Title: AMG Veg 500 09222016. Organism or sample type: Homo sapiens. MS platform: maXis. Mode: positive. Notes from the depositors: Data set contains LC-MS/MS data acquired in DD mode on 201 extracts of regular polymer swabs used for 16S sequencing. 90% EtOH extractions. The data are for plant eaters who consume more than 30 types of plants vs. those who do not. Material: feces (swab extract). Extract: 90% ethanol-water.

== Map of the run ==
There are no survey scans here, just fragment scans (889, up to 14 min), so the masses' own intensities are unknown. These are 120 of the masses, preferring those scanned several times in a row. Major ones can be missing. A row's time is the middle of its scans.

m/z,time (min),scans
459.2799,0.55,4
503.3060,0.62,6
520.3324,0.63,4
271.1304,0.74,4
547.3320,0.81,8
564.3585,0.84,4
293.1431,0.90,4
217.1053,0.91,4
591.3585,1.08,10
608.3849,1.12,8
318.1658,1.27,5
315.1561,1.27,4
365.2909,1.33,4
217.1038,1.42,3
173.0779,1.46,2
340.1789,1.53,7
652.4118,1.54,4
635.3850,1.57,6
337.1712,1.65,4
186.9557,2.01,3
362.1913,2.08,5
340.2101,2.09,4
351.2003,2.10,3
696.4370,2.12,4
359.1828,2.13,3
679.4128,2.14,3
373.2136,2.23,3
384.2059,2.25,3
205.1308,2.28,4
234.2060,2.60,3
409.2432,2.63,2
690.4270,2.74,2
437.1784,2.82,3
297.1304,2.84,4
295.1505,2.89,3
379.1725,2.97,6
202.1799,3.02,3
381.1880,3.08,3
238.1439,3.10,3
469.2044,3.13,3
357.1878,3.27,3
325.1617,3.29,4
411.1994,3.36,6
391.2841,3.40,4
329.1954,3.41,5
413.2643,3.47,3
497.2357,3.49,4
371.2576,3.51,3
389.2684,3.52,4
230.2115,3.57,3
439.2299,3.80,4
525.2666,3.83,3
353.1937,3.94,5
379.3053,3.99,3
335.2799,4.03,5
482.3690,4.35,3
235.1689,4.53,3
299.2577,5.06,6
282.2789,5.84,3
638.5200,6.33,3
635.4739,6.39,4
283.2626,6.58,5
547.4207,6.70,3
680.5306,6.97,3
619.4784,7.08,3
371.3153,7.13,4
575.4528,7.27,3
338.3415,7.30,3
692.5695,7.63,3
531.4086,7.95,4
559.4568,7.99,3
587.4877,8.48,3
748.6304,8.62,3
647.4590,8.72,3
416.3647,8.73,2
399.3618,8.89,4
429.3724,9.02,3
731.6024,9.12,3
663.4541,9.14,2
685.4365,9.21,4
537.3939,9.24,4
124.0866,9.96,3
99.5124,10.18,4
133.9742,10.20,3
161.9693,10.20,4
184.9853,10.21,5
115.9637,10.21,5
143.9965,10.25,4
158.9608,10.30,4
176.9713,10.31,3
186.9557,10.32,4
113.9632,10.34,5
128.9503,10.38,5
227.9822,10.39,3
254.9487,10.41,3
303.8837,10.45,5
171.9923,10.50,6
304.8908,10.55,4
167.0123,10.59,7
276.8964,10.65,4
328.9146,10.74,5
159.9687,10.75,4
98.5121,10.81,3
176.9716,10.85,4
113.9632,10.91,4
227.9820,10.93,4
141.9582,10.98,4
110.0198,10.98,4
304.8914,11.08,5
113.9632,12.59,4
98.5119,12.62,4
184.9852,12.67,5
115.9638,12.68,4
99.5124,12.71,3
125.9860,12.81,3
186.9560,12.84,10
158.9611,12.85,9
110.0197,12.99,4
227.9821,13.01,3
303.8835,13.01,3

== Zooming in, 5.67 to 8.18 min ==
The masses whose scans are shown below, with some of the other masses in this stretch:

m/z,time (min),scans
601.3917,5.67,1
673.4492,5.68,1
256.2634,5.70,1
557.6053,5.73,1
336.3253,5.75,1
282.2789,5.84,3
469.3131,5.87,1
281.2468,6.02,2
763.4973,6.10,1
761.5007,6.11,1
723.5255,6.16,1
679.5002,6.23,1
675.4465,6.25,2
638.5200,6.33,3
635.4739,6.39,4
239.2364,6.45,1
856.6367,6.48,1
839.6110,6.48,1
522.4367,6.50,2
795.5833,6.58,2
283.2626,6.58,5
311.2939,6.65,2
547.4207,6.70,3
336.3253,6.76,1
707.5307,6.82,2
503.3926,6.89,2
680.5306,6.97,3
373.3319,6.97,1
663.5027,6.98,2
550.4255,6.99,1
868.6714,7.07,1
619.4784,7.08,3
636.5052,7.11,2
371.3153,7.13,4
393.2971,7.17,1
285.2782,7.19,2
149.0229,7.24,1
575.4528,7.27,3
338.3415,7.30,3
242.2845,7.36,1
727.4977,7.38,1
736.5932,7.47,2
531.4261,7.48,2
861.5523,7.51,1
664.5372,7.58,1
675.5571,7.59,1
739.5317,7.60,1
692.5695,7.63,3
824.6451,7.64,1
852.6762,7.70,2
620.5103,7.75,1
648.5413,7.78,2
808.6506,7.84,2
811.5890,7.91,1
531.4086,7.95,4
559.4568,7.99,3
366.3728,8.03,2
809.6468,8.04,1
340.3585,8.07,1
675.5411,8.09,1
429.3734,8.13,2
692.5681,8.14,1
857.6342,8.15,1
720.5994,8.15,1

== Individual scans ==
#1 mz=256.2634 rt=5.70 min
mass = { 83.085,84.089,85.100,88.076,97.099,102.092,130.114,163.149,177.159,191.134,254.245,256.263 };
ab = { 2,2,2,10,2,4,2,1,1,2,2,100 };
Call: Ion C16H34NO+, likely [M+H]+ of C16H33NO; structure open.
Candidates for C16H33NO [M+H]+, with the chance of each:
Palmitamide, CCCCCCCCCCCCCCCC(N)=O (33%)
none of these (67%)
Fragment ions:
256.263 = C16H34NO+ (precursor)
102.092 = C5H12NO+
88.076 = C4H10NO+
83.085 = C6H11+

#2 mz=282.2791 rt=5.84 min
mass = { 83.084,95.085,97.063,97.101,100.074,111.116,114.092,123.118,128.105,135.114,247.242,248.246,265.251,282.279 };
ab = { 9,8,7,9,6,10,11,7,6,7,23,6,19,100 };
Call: Composition C18H36NO+; not identified further. This scan alone may not settle the call.

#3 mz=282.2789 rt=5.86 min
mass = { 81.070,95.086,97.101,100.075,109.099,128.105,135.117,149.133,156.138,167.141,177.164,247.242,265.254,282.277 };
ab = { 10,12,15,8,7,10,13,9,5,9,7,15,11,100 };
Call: A weak lead: FA 18:1 amide, C18H35NO, [M+H]+.
Fragment ions:
282.277 = C18H36NO+ (precursor)
247.242 = C18H31+ (loss of H2O + NH3)
167.141 = C11H19O+
156.138 = C9H18NO+
149.133 = C11H17+
135.117 = C10H15+
100.075 = C5H10NO+
97.101 = C7H13+
95.086 = C7H11+
81.070 = C6H9+

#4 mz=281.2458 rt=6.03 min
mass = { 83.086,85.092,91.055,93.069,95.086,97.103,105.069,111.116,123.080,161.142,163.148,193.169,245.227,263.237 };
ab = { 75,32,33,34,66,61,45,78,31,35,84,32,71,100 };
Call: Ion formula probably C18H33O2+.
Fragment ions:
263.237 = C18H31O+ (loss of H2O)
163.148 = C12H19+
123.080 = C8H11O+
111.116 = C8H15+
105.069 = C8H9+
95.086 = C7H11+
93.069 = C7H9+
91.055 = C7H7+
83.086 = C6H11+

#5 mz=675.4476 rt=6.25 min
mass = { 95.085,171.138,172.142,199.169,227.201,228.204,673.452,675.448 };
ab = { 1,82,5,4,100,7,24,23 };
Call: Ion formula probably C34H66NaO11+. What was isolated is the M+2 isotope of that ion.

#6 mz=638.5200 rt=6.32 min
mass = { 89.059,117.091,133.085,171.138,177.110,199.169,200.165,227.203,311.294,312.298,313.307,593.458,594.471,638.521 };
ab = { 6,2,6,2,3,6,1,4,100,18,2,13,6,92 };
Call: [M+NH4]+ of C34H68O9; probably CCCCCCCCCCCCCCCCCC(=O)OCCOCCOCCOCCOCCOCCOCCOCC or a near isomer.
Fragment ions:
638.521 = C34H72NO9+ (precursor)
593.458 = C32H65O9+ (loss of C2H7N)
311.294 = C20H39O2+
199.169 = C12H23O2+

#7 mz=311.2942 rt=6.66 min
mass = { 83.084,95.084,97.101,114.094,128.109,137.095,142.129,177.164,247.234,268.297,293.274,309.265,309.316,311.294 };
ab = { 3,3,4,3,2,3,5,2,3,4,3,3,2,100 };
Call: Ion formula probably C20H39O2+.

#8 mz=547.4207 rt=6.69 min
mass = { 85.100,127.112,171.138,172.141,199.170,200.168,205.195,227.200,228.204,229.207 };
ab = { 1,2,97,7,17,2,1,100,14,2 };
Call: [M+H]+ of C30H58O8; a weak lead is CCCCCCCCCCCC(=O)OCCOCCOCCOCCOCCOC(=O)CCCCCCC or something close to it.
Fragment ions:
227.200 = C14H27O2+
171.138 = C10H19O2+

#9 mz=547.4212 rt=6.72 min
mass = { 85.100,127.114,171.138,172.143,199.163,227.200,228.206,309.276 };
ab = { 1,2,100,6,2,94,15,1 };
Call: [M+H]+ of C30H58O8; a weak lead is CCCCCCCCCCCC(=O)OCCOCCOCCOCCOCCOC(=O)CCCCCCC or something close to it.
Fragment ions:
227.200 = C14H27O2+
171.138 = C10H19O2+

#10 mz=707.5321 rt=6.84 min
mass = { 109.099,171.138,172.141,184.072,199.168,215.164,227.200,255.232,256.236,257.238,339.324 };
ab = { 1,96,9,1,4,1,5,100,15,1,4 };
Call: Ion formula probably C38H75O11+.
Candidates for C38H74O11 [M+H]+, with the chance of each:
CCCCCCCCCCCCCC(=O)OCCOCCOCCOCCOCCOCCOCCOCCOC(=O)CCCCCCC (in silico) (14%)
none of these (86%)
Fragment ions:
339.324 = C22H43O2+
255.232 = C16H31O2+
227.200 = C14H27O2+
199.168 = C12H23O2+
171.138 = C10H19O2+

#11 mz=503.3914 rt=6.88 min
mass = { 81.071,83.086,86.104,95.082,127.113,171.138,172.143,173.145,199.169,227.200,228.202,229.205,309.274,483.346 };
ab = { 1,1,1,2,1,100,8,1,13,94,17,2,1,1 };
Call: [M+H]+ of C28H54O7; a weak lead is CCCCCCCCCCCC(=O)OCCOCCOCCOCCOC(=O)CCCCCCC or something close to it.
Fragment ions:
227.200 = C14H27O2+
199.169 = C12H23O2+
171.138 = C10H19O2+

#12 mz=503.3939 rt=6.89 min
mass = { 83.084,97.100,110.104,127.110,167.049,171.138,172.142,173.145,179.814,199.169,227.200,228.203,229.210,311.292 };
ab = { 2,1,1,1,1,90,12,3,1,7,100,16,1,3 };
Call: [M+H]+ of C28H54O7; a weak lead is CCCCCCCCCCCC(=O)OCCOCCOCCOCCOC(=O)CCCCCCC or something close to it.
Fragment ions:
227.200 = C14H27O2+
199.169 = C12H23O2+
171.138 = C10H19O2+

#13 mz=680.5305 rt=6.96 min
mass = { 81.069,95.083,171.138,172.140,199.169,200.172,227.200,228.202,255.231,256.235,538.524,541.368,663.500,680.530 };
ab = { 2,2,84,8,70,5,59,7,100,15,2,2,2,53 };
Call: Ion C36H74NO10+, likely [M+NH4]+ of C36H70O10; structure open.
Candidates for C36H70O10 [M+NH4]+, with the chance of each:
CCCCCCCCCCCC(=O)OCCOCCOCCOCCOCCOCCOCCOC(=O)CCCCCCCCC (50%)
CCCCCCCCCCCCCC(=O)OCCOCCOCCOCCOCCOCCOCCOC(=O)CCCCCCC (in silico) (6%)
none of these (44%)
Fragment ions:
255.231 = C16H31O2+
227.200 = C14H27O2+
199.169 = C12H23O2+
171.138 = C10H19O2+

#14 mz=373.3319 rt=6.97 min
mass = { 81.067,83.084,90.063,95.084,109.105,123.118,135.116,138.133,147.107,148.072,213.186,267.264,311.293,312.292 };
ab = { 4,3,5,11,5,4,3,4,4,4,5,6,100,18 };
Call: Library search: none. Tentative formulas, best first: C22H45O4+, score 0.46.

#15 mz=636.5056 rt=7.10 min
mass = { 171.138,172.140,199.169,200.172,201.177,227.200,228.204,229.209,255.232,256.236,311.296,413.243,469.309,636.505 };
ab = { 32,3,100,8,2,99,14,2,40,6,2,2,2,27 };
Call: [M+NH4]+ of C34H66O9; probably CCCCCCCCCCCC(=O)OCCOCCOCCOCCOCCOCCOC(=O)CCCCCCCCC or a near isomer.
Fragment ions:
636.505 = C34H70NO9+ (precursor)
255.232 = C16H31O2+
227.200 = C14H27O2+
199.169 = C12H23O2+
171.138 = C10H19O2+

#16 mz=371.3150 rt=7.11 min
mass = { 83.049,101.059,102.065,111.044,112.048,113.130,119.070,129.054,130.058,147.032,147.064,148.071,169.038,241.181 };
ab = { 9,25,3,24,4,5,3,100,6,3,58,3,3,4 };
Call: [M+H]+ of C22H42O4, probably Di(2-ethylhexyl) adipate, CCCCC(CC)COC(=O)CCCCC(=O)OCC(CC)CCCC.
Candidates for C22H42O4 [M+H]+, with the chance of each:
Di(2-ethylhexyl) adipate, CCCCC(CC)COC(=O)CCCCC(=O)OCC(CC)CCCC (71%)
bis(2,2,4-trimethylpentyl) hexanedioate, CC(C)CC(C)(C)COC(=O)CCCCC(=O)OCC(C)(C)CC(C)C (5%)
Dioctyl adipate, CCCCCCCCOC(=O)CCCCC(=O)OCCCCCCCC (4%)
none of these (20%)
Fragment ions:
147.064 = C6H11O4+
129.054 = C6H9O3+
111.044 = C6H7O2+
101.059 = C5H9O2+
83.049 = C5H7O+

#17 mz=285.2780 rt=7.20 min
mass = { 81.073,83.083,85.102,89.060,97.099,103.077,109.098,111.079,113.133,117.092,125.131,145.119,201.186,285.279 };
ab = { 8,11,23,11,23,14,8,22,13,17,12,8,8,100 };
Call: Composition C18H37O2+; not identified further.

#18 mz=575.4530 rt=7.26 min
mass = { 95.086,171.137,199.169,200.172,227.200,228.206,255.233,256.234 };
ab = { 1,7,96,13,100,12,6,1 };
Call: [M+H]+ of C32H62O8; probably CCCCCCCCCCCC(=O)OCCOCCOCCOCCOCCOC(=O)CCCCCCCCC or a near isomer.
Fragment ions:
227.200 = C14H27O2+
199.169 = C12H23O2+
171.137 = C10H19O2+

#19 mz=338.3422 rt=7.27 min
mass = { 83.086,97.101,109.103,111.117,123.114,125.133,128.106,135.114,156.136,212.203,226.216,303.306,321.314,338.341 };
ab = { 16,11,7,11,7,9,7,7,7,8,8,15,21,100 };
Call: Composition C22H44NO+; not identified further. This scan alone may not settle the call.

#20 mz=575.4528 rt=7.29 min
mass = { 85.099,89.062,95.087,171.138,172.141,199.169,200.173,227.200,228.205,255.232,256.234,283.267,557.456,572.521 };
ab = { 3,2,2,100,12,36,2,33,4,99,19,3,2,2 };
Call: Ion formula probably C32H63O8+.
Candidates for C32H62O8 [M+H]+, with the chance of each:
CCCCCCCCCCCCCC(=O)OCCOCCOCCOCCOCCOC(=O)CCCCCCC (in silico) (16%)
none of these (84%)
Fragment ions:
255.232 = C16H31O2+
227.200 = C14H27O2+
199.169 = C12H23O2+
171.138 = C10H19O2+

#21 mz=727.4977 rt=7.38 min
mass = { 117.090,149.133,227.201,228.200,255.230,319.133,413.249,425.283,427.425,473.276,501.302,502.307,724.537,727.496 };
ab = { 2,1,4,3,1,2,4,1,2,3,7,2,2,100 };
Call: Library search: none. No formula scored well.

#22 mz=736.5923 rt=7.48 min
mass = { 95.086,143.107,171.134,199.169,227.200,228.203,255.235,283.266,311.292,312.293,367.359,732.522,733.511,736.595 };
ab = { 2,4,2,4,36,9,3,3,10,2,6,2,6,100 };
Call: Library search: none. No formula scored well.

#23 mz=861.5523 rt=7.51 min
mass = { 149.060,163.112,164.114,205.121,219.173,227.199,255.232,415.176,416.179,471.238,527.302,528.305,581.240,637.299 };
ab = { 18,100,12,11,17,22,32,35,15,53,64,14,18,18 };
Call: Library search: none. No formula scored well.

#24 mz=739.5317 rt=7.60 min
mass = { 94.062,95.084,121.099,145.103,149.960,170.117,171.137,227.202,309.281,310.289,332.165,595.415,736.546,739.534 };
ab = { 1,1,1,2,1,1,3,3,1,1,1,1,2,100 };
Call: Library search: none. No formula scored well.

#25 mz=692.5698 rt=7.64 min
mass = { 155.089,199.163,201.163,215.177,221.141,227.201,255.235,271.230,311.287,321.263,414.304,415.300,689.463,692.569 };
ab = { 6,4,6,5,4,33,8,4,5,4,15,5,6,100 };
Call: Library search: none. No formula scored well.

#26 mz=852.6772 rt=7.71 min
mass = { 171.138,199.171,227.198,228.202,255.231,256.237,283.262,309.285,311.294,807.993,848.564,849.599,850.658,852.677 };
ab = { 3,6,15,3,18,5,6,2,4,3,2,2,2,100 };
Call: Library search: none. No formula scored well.

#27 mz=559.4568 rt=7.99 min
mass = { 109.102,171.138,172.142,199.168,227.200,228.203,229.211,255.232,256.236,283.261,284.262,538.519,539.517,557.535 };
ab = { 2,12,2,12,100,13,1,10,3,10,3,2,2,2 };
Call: Ion formula probably C32H63O7+.
Candidates for C32H62O7 [M+H]+, with the chance of each:
CCCCCCCCCCCC(=O)OCCOCCOCCOCCOC(=O)CCCCCCCCCCC (43%)
none of these (57%)
Fragment ions:
283.261 = C18H35O2+
255.232 = C16H31O2+
227.200 = C14H27O2+
199.168 = C12H23O2+
171.138 = C10H19O2+

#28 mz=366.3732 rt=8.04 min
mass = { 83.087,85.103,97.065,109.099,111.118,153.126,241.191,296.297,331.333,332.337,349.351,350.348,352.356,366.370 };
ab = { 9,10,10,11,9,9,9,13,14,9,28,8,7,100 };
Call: Ion formula probably C24H48NO+.

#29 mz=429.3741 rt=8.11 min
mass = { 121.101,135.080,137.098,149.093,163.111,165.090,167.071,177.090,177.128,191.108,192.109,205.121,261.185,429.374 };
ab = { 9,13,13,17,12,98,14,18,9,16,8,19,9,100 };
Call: Ion formula probably C29H49O2+.
Fragment ions:
429.374 = C29H49O2+ (precursor)
261.185 = C17H25O2+
205.121 = C13H17O2+
177.090 = C11H13O2+
165.090 = C10H13O2+
163.111 = C11H15O+
135.080 = C9H11O+
121.101 = C9H13+

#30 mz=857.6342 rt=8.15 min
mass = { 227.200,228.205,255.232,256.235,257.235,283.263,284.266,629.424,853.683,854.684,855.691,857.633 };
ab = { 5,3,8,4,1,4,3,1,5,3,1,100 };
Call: [M+Na]+ of C46H90O12; a weak lead is CCCCCCCCCCCCCCCC(=O)OCCOCCOCCOCCOCCOCCOCCOCCOCCOC(=O)CCCCCCCCCCC or something close to it.

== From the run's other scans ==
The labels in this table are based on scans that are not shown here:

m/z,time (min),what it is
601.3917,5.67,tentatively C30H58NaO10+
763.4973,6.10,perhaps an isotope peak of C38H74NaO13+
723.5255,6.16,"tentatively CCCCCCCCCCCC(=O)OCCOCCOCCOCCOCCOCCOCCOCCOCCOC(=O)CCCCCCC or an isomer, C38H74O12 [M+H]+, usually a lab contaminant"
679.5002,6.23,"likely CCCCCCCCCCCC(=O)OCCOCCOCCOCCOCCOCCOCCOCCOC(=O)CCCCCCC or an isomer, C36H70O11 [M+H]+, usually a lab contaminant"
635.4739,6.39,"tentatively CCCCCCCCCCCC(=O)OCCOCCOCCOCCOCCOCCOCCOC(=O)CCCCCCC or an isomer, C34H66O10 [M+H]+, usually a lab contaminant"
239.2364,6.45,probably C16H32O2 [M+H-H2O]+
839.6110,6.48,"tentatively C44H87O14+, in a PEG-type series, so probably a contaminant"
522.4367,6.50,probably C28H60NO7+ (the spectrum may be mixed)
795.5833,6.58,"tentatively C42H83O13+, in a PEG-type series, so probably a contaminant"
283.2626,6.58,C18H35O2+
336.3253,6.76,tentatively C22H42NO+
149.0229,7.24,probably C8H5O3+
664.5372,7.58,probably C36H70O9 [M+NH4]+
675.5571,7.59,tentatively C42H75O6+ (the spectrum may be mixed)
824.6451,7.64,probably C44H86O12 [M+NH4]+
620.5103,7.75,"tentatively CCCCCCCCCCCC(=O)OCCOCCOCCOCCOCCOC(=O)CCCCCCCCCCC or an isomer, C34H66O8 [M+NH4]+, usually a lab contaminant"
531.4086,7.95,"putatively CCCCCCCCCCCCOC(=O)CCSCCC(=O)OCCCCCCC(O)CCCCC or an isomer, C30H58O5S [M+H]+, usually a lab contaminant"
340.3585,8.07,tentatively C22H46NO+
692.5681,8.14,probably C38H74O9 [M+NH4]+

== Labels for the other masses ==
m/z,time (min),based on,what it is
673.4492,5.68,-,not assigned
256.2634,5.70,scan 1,probably C16H33NO [M+H]+
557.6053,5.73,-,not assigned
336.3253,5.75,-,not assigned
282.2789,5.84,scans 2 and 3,"tentatively FA 18:1 amide, C18H35NO [M+H]+, usually a lab contaminant"
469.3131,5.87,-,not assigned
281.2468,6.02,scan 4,tentatively C18H33O2+
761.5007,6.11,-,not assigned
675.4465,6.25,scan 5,perhaps an isotope peak of C34H66NaO11+
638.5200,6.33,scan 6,"likely CCCCCCCCCCCCCCCCCC(=O)OCCOCCOCCOCCOCCOCCOCCOCC or an isomer, C34H68O9 [M+NH4]+, usually a lab contaminant"
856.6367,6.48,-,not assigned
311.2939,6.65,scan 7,tentatively C20H39O2+
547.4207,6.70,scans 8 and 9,"tentatively CCCCCCCCCCCC(=O)OCCOCCOCCOCCOCCOC(=O)CCCCCCC or an isomer, C30H58O8 [M+H]+, usually a lab contaminant"
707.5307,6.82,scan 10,"tentatively C38H75O11+, in a PEG-type series, so probably a contaminant"
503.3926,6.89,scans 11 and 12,"tentatively CCCCCCCCCCCC(=O)OCCOCCOCCOCCOC(=O)CCCCCCC or an isomer, C28H54O7 [M+H]+, usually a lab contaminant"
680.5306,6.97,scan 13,probably C36H70O10 [M+NH4]+
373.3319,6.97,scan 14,not assigned
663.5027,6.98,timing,probably [M+H]+ of the molecule that gives 680.5306 (C36H70O10)
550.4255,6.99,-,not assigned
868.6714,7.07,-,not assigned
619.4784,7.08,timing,"probably [M+H]+ of the molecule that gives 636.5052 (C34H66O9), usually a lab contaminant"
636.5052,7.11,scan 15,"likely CCCCCCCCCCCC(=O)OCCOCCOCCOCCOCCOCCOC(=O)CCCCCCCCC or an isomer, C34H66O9 [M+NH4]+, usually a lab contaminant"
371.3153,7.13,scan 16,"likely Di(2-ethylhexyl) adipate, C22H42O4 [M+H]+, usually a lab contaminant"
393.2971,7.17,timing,"probably [M+Na]+ of the molecule that gives 371.3153 (likely Di(2-ethylhexyl) adipate), usually a lab contaminant"
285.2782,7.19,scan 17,probably C18H37O2+
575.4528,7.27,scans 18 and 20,"likely CCCCCCCCCCCC(=O)OCCOCCOCCOCCOCCOC(=O)CCCCCCCCC or an isomer, C32H62O8 [M+H]+, usually a lab contaminant"
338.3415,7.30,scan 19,probably C22H44NO+
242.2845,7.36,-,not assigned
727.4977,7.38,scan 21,not assigned
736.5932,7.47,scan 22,not assigned
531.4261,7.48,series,"probably an ethoxylated polymer, in a series 44.026 Da apart in neutral mass"
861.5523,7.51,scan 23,not assigned
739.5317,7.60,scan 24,not assigned
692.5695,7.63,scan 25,not assigned
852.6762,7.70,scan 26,not assigned
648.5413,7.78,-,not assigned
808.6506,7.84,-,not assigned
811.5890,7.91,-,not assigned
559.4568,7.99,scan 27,tentatively C32H63O7+
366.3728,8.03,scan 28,tentatively C24H48NO+
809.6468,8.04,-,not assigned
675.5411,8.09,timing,probably [M+H]+ of the molecule that gives 692.5681 (C38H74O9)
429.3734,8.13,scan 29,tentatively C29H49O2+
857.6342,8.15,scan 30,"tentatively CCCCCCCCCCCCCCCC(=O)OCCOCCOCCOCCOCCOCCOCCOCCOCCOC(=O)CCCCCCCCCCC or an isomer, C46H90O12 [M+Na]+, usually a lab contaminant"
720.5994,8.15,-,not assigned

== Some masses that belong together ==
- At 6.97 min, 2 masses probably come from one molecule, C36H70O10: 680.5306 [M+NH4]+ and 663.5027 [M+H]+.
- At 7.11 min, 2 masses probably come from one molecule, likely CCCCCCCCCCCC(=O)OCCOCCOCCOCCOCCOCCOC(=O)CCCCCCCCC or an isomer (C34H66O9), usually a lab contaminant: 636.5052 [M+NH4]+ and 619.4784 [M+H]+.
- At 7.13 min, 2 masses probably come from one molecule, likely Di(2-ethylhexyl) adipate (C22H42O4), usually a lab contaminant: 371.3153 [M+H]+ and 393.2971 [M+Na]+.
- At 8.14 min, 2 masses probably come from one molecule, C38H74O9: 692.5681 [M+NH4]+ and 675.5411 [M+H]+.